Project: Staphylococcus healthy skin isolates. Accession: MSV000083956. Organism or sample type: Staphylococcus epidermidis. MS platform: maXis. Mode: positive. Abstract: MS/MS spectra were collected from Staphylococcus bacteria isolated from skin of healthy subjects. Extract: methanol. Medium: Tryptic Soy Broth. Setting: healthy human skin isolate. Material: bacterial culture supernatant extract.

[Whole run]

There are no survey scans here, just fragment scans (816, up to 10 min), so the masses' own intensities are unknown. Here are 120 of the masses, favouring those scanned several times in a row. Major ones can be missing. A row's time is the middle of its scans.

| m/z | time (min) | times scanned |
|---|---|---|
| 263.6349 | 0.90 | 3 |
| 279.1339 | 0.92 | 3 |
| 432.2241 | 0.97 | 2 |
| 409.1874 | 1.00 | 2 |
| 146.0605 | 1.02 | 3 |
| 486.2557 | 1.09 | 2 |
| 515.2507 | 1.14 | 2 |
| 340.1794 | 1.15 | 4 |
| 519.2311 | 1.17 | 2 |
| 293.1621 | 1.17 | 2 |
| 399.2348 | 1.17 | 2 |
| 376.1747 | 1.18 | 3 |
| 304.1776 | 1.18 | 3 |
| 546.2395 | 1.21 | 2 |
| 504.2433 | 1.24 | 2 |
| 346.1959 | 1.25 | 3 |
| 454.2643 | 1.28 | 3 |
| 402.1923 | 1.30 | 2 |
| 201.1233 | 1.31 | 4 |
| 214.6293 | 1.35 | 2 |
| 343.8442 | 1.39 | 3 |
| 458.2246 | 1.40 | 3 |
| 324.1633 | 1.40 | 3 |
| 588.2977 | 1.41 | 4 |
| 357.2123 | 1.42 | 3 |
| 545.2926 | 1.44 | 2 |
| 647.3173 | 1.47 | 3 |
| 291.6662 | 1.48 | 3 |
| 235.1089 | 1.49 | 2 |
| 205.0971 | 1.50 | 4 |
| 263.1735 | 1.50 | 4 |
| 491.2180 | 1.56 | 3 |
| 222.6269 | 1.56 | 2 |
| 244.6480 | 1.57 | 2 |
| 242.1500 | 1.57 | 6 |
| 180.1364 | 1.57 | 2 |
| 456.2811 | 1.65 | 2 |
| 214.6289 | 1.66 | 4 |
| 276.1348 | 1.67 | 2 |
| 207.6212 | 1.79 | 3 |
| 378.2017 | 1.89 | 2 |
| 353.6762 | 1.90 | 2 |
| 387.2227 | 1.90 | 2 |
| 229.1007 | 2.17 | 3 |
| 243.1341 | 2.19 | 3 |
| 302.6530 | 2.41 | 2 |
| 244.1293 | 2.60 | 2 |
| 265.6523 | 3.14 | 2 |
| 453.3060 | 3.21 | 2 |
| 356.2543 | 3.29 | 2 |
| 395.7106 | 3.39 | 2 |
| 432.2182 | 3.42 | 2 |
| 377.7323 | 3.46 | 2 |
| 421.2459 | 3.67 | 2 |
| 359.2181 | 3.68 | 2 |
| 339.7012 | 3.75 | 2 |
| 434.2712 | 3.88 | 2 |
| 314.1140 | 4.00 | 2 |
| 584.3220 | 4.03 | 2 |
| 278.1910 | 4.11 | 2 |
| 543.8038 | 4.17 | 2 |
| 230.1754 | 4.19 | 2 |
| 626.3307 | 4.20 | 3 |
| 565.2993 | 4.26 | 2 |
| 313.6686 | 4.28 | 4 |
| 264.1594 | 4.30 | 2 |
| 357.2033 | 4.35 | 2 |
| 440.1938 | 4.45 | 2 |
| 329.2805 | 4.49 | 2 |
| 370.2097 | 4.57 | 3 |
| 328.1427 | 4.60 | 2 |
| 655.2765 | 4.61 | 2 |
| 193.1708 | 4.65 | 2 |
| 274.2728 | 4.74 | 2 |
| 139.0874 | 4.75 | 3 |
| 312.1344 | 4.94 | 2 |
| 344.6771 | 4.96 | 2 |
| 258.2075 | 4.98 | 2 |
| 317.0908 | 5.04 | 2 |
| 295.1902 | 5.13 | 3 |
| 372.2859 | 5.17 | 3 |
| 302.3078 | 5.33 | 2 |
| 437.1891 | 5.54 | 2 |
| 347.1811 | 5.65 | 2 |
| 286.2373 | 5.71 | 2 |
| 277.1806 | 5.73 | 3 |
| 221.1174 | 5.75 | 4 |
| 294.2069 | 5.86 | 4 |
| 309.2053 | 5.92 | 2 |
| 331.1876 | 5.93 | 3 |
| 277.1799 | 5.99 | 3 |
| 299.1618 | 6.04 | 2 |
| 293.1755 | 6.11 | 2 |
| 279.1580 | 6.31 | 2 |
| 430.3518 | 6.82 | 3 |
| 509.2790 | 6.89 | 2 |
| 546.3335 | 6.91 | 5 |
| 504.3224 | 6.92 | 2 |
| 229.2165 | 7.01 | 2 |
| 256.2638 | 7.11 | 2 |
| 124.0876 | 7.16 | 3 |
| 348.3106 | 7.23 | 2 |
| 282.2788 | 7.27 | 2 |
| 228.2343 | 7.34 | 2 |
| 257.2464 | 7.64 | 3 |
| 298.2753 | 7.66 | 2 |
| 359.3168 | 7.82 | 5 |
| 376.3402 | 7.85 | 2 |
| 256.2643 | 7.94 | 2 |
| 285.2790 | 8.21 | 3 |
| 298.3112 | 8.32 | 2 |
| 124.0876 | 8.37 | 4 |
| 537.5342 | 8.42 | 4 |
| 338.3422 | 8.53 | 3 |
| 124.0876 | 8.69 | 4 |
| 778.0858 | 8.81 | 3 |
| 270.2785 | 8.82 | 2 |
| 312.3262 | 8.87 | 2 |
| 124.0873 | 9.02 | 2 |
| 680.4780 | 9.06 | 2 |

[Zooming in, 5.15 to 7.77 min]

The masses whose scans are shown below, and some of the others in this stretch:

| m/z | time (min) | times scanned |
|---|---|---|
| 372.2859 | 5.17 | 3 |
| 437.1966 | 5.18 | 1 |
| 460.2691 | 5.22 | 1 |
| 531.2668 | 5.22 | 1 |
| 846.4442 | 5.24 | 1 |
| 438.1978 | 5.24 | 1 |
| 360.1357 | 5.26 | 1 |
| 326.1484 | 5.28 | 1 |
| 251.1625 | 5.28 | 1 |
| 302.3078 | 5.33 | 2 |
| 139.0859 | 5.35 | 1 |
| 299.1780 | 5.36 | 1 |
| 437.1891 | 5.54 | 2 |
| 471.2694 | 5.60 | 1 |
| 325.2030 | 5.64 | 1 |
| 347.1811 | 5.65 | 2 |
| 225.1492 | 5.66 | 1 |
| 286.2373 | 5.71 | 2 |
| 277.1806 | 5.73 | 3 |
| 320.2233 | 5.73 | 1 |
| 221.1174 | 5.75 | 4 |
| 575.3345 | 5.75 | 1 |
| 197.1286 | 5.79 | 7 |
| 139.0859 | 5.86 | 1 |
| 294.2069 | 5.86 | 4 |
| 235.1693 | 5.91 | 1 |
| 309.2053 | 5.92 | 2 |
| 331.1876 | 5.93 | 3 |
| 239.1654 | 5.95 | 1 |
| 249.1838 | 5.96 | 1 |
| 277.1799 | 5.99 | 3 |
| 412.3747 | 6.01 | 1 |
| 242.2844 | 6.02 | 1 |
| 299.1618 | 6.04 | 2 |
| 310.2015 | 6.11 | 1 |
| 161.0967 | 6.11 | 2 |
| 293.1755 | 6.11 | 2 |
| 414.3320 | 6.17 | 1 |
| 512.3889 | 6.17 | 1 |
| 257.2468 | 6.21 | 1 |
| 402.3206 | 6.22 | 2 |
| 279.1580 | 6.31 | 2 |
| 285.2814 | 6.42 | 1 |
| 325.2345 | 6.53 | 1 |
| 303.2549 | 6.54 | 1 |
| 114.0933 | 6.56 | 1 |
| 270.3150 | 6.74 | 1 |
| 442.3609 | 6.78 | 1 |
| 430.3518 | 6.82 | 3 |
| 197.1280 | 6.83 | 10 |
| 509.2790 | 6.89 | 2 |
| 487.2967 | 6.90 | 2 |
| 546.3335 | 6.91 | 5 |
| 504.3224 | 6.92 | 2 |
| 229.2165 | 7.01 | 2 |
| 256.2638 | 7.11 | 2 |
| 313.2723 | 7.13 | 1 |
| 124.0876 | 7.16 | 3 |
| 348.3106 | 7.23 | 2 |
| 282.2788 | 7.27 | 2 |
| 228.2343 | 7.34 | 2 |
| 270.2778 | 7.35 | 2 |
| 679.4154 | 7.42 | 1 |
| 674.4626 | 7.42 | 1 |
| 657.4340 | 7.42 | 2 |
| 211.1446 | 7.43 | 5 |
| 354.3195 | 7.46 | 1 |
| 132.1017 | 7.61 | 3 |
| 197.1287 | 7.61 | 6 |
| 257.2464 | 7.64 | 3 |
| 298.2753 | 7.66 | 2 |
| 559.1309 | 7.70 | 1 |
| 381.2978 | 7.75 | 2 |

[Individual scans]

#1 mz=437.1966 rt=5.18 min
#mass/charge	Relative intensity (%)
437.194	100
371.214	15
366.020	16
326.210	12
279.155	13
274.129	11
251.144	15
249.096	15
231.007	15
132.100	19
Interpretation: Tentative composition C24H30NaO6+. This ion alone may not settle the call.

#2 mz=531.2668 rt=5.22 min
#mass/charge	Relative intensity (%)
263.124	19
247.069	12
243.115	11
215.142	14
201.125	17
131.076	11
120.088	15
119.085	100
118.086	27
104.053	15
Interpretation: Small ions: 118.086 C5H12NO2+.

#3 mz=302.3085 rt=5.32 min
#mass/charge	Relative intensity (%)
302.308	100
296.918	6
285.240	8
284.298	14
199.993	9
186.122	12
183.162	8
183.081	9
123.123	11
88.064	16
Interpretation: Neutral losses: H2O to 284.298.

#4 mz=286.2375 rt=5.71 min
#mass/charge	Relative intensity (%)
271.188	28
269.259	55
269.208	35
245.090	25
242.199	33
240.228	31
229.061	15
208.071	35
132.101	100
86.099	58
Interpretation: Likely formula C16H31NO3 ([M+H]+, ion C16H32NO3+).

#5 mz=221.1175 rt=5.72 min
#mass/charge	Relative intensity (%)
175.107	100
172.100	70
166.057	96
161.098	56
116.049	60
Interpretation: Tentative composition C13H17O3+. A better scan would help confirm this. Some main peaks are unassigned, so the spectrum may be mixed.

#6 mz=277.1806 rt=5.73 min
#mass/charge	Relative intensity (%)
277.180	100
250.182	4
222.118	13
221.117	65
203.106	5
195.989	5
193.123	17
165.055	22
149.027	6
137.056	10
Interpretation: Tentative composition C17H25O3+. A better scan would help confirm this. Estimated probability 0.81.
Assigned peaks: 277.180: C17H25O3+ (precursor); 221.117: C13H17O3+; 203.106: C13H15O2+; 193.123: C12H17O2+; 165.055: C9H9O3+

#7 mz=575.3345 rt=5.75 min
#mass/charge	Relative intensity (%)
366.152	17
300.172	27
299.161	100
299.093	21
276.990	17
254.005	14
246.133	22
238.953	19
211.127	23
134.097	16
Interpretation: Tentative composition C34H48NaO6+. This ion alone may not settle the call.

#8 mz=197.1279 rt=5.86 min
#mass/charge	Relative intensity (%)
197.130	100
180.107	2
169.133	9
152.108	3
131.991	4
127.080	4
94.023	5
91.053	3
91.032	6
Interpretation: Tentative composition C10H17N2O2+.

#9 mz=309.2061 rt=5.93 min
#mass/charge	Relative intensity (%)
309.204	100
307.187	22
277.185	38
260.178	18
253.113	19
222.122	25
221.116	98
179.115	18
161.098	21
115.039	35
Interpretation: Tentative composition C18H29O4+. A better scan would help confirm this. Estimated probability 0.77.
Assigned peaks: 309.204: C18H29O4+ (precursor); 221.116: C13H17O3+; 115.039: C5H7O3+

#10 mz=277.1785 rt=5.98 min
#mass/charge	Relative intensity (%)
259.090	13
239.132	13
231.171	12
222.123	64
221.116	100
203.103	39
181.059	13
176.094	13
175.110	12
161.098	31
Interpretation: Tentative composition C17H25O3+. Estimated probability 0.61.
Assigned peaks: 231.171: C16H23O+; 221.116: C13H17O3+; 175.110: C12H15O+; 161.098: C11H13O+

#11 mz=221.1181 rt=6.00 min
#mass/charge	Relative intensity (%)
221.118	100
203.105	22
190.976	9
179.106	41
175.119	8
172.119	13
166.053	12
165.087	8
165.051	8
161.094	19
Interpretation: Likely formula C13H16O3 ([M+H]+, ion C13H17O3+). A better scan would help confirm this. Estimated probability 0.71.
Assigned peaks: 221.118: C13H17O3+ (precursor); 203.105: C13H15O2+; 179.106: C11H15O2+; 161.094: C11H13O+

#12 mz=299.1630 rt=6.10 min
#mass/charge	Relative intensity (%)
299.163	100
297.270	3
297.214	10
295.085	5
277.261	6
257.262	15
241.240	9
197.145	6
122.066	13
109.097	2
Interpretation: Tentative composition C17H24NaO3+. This ion alone may not settle the call.

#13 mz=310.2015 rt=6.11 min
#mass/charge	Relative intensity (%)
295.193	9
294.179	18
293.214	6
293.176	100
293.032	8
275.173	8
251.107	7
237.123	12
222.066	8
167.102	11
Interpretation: Tentative composition C17H28NO4+. This ion alone may not settle the call. Estimated probability 0.72.
Assigned peaks: 293.176: C17H25O4+

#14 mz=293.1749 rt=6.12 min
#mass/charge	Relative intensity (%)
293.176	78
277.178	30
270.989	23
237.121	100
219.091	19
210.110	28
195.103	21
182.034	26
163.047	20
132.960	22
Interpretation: Tentative composition C17H25O4+. A better scan would help confirm this. Some main peaks are unassigned, so the spectrum may be mixed.

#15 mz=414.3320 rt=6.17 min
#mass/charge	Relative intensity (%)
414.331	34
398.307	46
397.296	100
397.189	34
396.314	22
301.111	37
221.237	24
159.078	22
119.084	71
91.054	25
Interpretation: Ion formula C22H44N3O4+; adduct and structure open. A better scan would help confirm this.

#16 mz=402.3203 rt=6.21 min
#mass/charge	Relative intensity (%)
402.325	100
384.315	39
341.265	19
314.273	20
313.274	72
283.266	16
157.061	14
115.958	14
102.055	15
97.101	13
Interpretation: Tentative composition C22H44NO5+.

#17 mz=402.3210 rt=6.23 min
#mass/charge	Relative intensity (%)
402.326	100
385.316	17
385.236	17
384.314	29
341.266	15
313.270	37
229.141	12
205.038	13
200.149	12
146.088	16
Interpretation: Tentative formulas, best first: C22H44NO5+, score 0.36.

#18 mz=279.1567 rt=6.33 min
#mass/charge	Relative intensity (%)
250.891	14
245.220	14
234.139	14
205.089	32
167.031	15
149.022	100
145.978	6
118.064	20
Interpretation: Likely formula C16H22O4 ([M+H]+, ion C16H23O4+). Estimated probability 0.92. Class: Benzene and substituted derivatives. A better scan would help confirm this.
Assigned peaks: 149.022: C8H5O3+

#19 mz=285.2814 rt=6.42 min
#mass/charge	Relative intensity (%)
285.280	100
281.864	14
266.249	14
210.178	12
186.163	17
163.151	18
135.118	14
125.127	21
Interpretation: Tentative composition C18H37O2+. A better scan would help confirm this.

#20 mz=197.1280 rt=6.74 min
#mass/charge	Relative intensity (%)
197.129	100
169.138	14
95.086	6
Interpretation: Tentative composition C10H17N2O2+. A better scan would help confirm this.

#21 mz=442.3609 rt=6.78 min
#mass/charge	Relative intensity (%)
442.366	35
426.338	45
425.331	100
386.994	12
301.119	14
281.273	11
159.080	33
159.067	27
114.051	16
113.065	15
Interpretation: Ion formula C24H48N3O4+; adduct and structure open. A better scan would help confirm this.

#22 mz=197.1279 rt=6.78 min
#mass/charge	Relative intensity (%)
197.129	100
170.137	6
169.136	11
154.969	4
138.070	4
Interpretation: Ion formula C10H17N2O2+; adduct and structure open. A better scan would help confirm this.

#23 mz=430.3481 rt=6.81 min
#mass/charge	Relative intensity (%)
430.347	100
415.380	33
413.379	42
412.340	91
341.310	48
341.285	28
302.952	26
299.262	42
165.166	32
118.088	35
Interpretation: Neutral losses: H2O to 412.340. Small ions: 118.088 C5H12NO2+.

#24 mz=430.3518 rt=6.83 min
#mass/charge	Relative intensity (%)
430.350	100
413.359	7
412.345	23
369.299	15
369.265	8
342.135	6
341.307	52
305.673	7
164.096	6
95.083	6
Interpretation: Tentative composition C24H48NO5+. Estimated probability 0.54.
Assigned peaks: 430.350: C24H48NO5+ (precursor); 412.345: C24H46NO4+; 369.299: C22H41O4+

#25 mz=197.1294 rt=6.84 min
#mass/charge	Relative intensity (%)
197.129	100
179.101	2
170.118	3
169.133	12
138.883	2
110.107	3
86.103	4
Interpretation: Likely formula C10H16N2O2 ([M+H]+, ion C10H17N2O2+). A better scan would help confirm this. Estimated probability 0.83.
Assigned peaks: 197.129: C10H17N2O2+ (precursor); 170.118: C9H16NO2+; 169.133: C9H17N2O+

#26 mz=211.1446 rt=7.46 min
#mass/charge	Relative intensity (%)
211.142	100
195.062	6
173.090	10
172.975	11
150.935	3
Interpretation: Tentative composition C11H19N2O2+. A better scan would help confirm this.

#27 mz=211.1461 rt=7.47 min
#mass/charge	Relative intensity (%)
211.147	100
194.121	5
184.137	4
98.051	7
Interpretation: Ion formula C11H19N2O2+; adduct and structure open. A better scan would help confirm this.

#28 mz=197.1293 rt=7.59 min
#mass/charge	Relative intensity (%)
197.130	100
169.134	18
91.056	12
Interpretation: Tentative composition C10H17N2O2+. A better scan would help confirm this. Estimated probability 0.70.
Assigned peaks: 197.130: C10H17N2O2+ (precursor); 169.134: C9H17N2O+; 91.056: C7H7+

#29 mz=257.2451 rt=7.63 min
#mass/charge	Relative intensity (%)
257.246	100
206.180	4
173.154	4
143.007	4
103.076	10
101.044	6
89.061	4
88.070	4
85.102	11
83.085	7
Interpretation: [M+H]+ of C16H32O2; a weak lead is Ethyl myristate, CCCCCCCCCCCCCC(=O)OCC or something close to it. Estimated probability 0.60. Class: Fatty Acyls.
Assigned peaks: 257.246: C16H33O2+ (precursor); 173.154: C10H21O2+; 103.076: C5H11O2+; 85.102: C6H13+; 83.085: C6H11+
Chance of each structure for C16H32O2 [M+H]+: Ethyl myristate, CCCCCCCCCCCCCC(=O)OCC (39%); Palmitic acid, CCCCCCCCCCCCCCCC(=O)O (6%); Methyl pentadecanoate, CCCCCCCCCCCCCCC(=O)OC (6%); none of these (49%)

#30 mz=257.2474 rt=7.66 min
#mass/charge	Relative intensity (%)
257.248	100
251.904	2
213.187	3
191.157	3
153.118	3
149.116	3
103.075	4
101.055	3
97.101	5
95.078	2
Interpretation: Ion formula C16H33O2+; adduct and structure open.

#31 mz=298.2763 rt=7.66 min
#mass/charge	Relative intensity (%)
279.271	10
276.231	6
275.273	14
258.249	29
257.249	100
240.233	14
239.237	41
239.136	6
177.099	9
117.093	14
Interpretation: Tentative composition C18H36NO2+. A better scan would help confirm this. Estimated probability 0.89.
Assigned peaks: 257.249: C16H33O2+; 240.233: C15H30NO+; 239.237: C16H31O+

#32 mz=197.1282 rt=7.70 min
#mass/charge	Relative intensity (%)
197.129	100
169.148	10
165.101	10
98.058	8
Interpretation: Likely formula C10H16N2O2 ([M+H]+, ion C10H17N2O2+). Estimated probability 0.72.
Assigned peaks: 197.129: C10H17N2O2+ (precursor); 165.101: C9H13N2O+; 98.058: C5H8NO+
Chance of each structure for C10H16N2O2 [M+H]+: 4-ethyl-2-(2-methoxypropyl)-1H-pyrimidin-6-one, CCc1cc(=O)[nH]c(CC(C)OC)n1 (9%); 4-ethyl-2-(1-methoxypropyl)-1H-pyrimidin-6-one, CCc1cc(=O)[nH]c(C(CC)OC)n1 (4%); 4-ethyl-2-(1-methoxypropan-2-yl)-1H-pyrimidin-6-one, CCc1cc(=O)[nH]c(C(C)COC)n1 (4%); none of these (83%)

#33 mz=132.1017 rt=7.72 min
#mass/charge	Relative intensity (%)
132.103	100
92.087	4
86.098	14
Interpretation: Ion formula C6H14NO2+; adduct and structure open. A better scan would help confirm this.

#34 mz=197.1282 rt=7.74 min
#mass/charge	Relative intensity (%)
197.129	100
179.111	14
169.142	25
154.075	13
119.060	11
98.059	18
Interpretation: Tentative composition C10H17N2O2+. A better scan would help confirm this. Estimated probability 0.81.
Assigned peaks: 197.129: C10H17N2O2+ (precursor); 119.060: C7H7N2+; 98.059: C5H8NO+

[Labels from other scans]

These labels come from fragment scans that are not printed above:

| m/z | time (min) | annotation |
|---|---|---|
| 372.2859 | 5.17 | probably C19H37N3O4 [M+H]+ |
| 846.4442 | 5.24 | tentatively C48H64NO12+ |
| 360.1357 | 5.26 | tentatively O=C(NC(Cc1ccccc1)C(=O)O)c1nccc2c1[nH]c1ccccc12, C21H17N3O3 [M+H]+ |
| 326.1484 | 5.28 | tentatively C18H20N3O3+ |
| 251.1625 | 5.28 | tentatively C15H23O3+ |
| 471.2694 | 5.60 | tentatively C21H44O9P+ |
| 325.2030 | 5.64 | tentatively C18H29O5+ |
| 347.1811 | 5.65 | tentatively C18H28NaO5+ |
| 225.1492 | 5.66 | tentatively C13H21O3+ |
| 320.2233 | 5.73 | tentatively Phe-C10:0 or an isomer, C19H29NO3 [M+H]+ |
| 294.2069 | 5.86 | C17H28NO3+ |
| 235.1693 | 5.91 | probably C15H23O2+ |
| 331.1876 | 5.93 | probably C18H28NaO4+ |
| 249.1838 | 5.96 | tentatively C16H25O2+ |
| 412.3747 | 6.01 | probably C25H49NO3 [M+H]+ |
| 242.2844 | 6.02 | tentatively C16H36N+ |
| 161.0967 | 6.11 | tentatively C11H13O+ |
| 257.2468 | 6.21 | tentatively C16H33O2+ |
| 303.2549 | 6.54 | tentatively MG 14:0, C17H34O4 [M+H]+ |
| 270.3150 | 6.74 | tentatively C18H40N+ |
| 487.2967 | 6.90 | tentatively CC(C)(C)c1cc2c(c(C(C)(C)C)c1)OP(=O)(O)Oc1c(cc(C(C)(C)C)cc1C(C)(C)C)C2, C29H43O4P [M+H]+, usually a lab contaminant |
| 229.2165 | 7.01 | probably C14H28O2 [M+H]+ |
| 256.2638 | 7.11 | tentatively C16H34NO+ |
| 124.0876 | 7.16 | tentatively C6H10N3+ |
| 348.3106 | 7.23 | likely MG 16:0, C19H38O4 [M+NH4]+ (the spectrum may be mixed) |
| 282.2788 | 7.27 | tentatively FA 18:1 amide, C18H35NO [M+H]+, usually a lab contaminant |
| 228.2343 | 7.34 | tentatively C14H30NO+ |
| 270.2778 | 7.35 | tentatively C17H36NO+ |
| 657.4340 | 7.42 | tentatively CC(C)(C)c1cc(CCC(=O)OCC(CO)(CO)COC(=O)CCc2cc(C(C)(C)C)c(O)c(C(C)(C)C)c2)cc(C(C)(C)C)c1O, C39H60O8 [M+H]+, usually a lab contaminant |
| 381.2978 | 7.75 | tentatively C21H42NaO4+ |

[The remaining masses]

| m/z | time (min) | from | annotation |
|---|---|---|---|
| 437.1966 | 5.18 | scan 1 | tentatively C24H30NaO6+ |
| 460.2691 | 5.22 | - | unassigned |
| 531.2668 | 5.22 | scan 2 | unassigned |
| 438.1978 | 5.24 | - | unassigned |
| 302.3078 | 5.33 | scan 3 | unassigned |
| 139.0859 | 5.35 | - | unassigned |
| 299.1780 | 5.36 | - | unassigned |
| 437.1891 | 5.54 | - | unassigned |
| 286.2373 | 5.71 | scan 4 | probably C16H31NO3 [M+H]+ |
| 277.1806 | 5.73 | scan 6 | tentatively C17H25O3+ |
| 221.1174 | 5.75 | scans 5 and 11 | probably C13H16O3 [M+H]+ |
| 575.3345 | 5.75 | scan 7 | tentatively C34H48NaO6+ |
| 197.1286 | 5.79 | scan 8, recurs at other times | tentatively C10H17N2O2+ (perhaps background, or a peak's tail) |
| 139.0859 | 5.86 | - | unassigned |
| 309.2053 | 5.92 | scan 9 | tentatively C18H29O4+ |
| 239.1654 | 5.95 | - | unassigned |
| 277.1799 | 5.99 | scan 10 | tentatively C17H25O3+ |
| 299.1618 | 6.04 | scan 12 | tentatively C17H24NaO3+ |
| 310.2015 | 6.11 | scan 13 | tentatively C17H28NO4+ |
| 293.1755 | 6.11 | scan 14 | tentatively C17H25O4+ (the spectrum may be mixed) |
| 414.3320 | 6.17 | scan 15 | probably C22H44N3O4+ |
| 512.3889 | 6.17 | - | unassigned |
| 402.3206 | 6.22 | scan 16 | tentatively C22H44NO5+ |
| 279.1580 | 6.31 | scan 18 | probably C16H22O4 [M+H]+ |
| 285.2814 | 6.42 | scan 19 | tentatively C18H37O2+ |
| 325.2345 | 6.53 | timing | probably [M+Na]+ of the molecule that gives 303.2549 (tentatively MG 14:0) |
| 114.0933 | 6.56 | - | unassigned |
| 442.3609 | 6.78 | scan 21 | probably C24H48N3O4+ |
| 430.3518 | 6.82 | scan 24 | tentatively C24H48NO5+ |
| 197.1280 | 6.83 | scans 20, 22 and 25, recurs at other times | probably C10H16N2O2 [M+H]+ (perhaps background, or a peak's tail) |
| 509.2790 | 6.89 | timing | probably [M+Na]+ of the molecule that gives 487.2967 (C29H43O4P), usually a lab contaminant |
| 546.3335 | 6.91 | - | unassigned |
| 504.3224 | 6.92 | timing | probably [M+NH4]+ of the molecule that gives 487.2967 (C29H43O4P), usually a lab contaminant |
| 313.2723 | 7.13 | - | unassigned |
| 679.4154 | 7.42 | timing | probably [M+Na]+ of the molecule that gives 657.4340 (C39H60O8), usually a lab contaminant |
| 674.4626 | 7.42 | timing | probably [M+NH4]+ of the molecule that gives 657.4340 (C39H60O8), usually a lab contaminant |
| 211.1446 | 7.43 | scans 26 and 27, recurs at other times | tentatively C11H19N2O2+ (perhaps background, or a peak's tail) |
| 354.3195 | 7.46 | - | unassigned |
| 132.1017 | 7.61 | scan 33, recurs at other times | probably C6H14NO2+ (perhaps background, or a peak's tail) |
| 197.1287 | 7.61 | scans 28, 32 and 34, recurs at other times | probably C10H16N2O2 [M+H]+ (perhaps background, or a peak's tail) |
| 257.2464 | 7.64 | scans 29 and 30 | tentatively Ethyl myristate or an isomer, C16H32O2 [M+H]+ |
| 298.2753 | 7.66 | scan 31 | tentatively C18H36NO2+ |
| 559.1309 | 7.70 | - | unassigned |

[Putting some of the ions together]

- At 6.54 min, 2 masses probably come from one molecule, tentatively MG 14:0 (C17H34O4): 303.2549 [M+H]+ and 325.2345 [M+Na]+.
- At 6.90 min, 3 masses probably come from one molecule, tentatively CC(C)(C)c1cc2c(c(C(C)(C)C)c1)OP(=O)(O)Oc1c(cc(C(C)(C)C)cc1C(C)(C)C)C2 (C29H43O4P), usually a lab contaminant: 487.2967 [M+H]+, 509.2790 [M+Na]+ and 504.3224 [M+NH4]+.
- At 7.42 min, 3 masses probably come from one molecule, tentatively CC(C)(C)c1cc(CCC(=O)OCC(CO)(CO)COC(=O)CCc2cc(C(C)(C)C)c(O)c(C(C)(C)C)c2)cc(C(C)(C)C)c1O (C39H60O8), usually a lab contaminant: 657.4340 [M+H]+, 679.4154 [M+Na]+ and 674.4626 [M+NH4]+.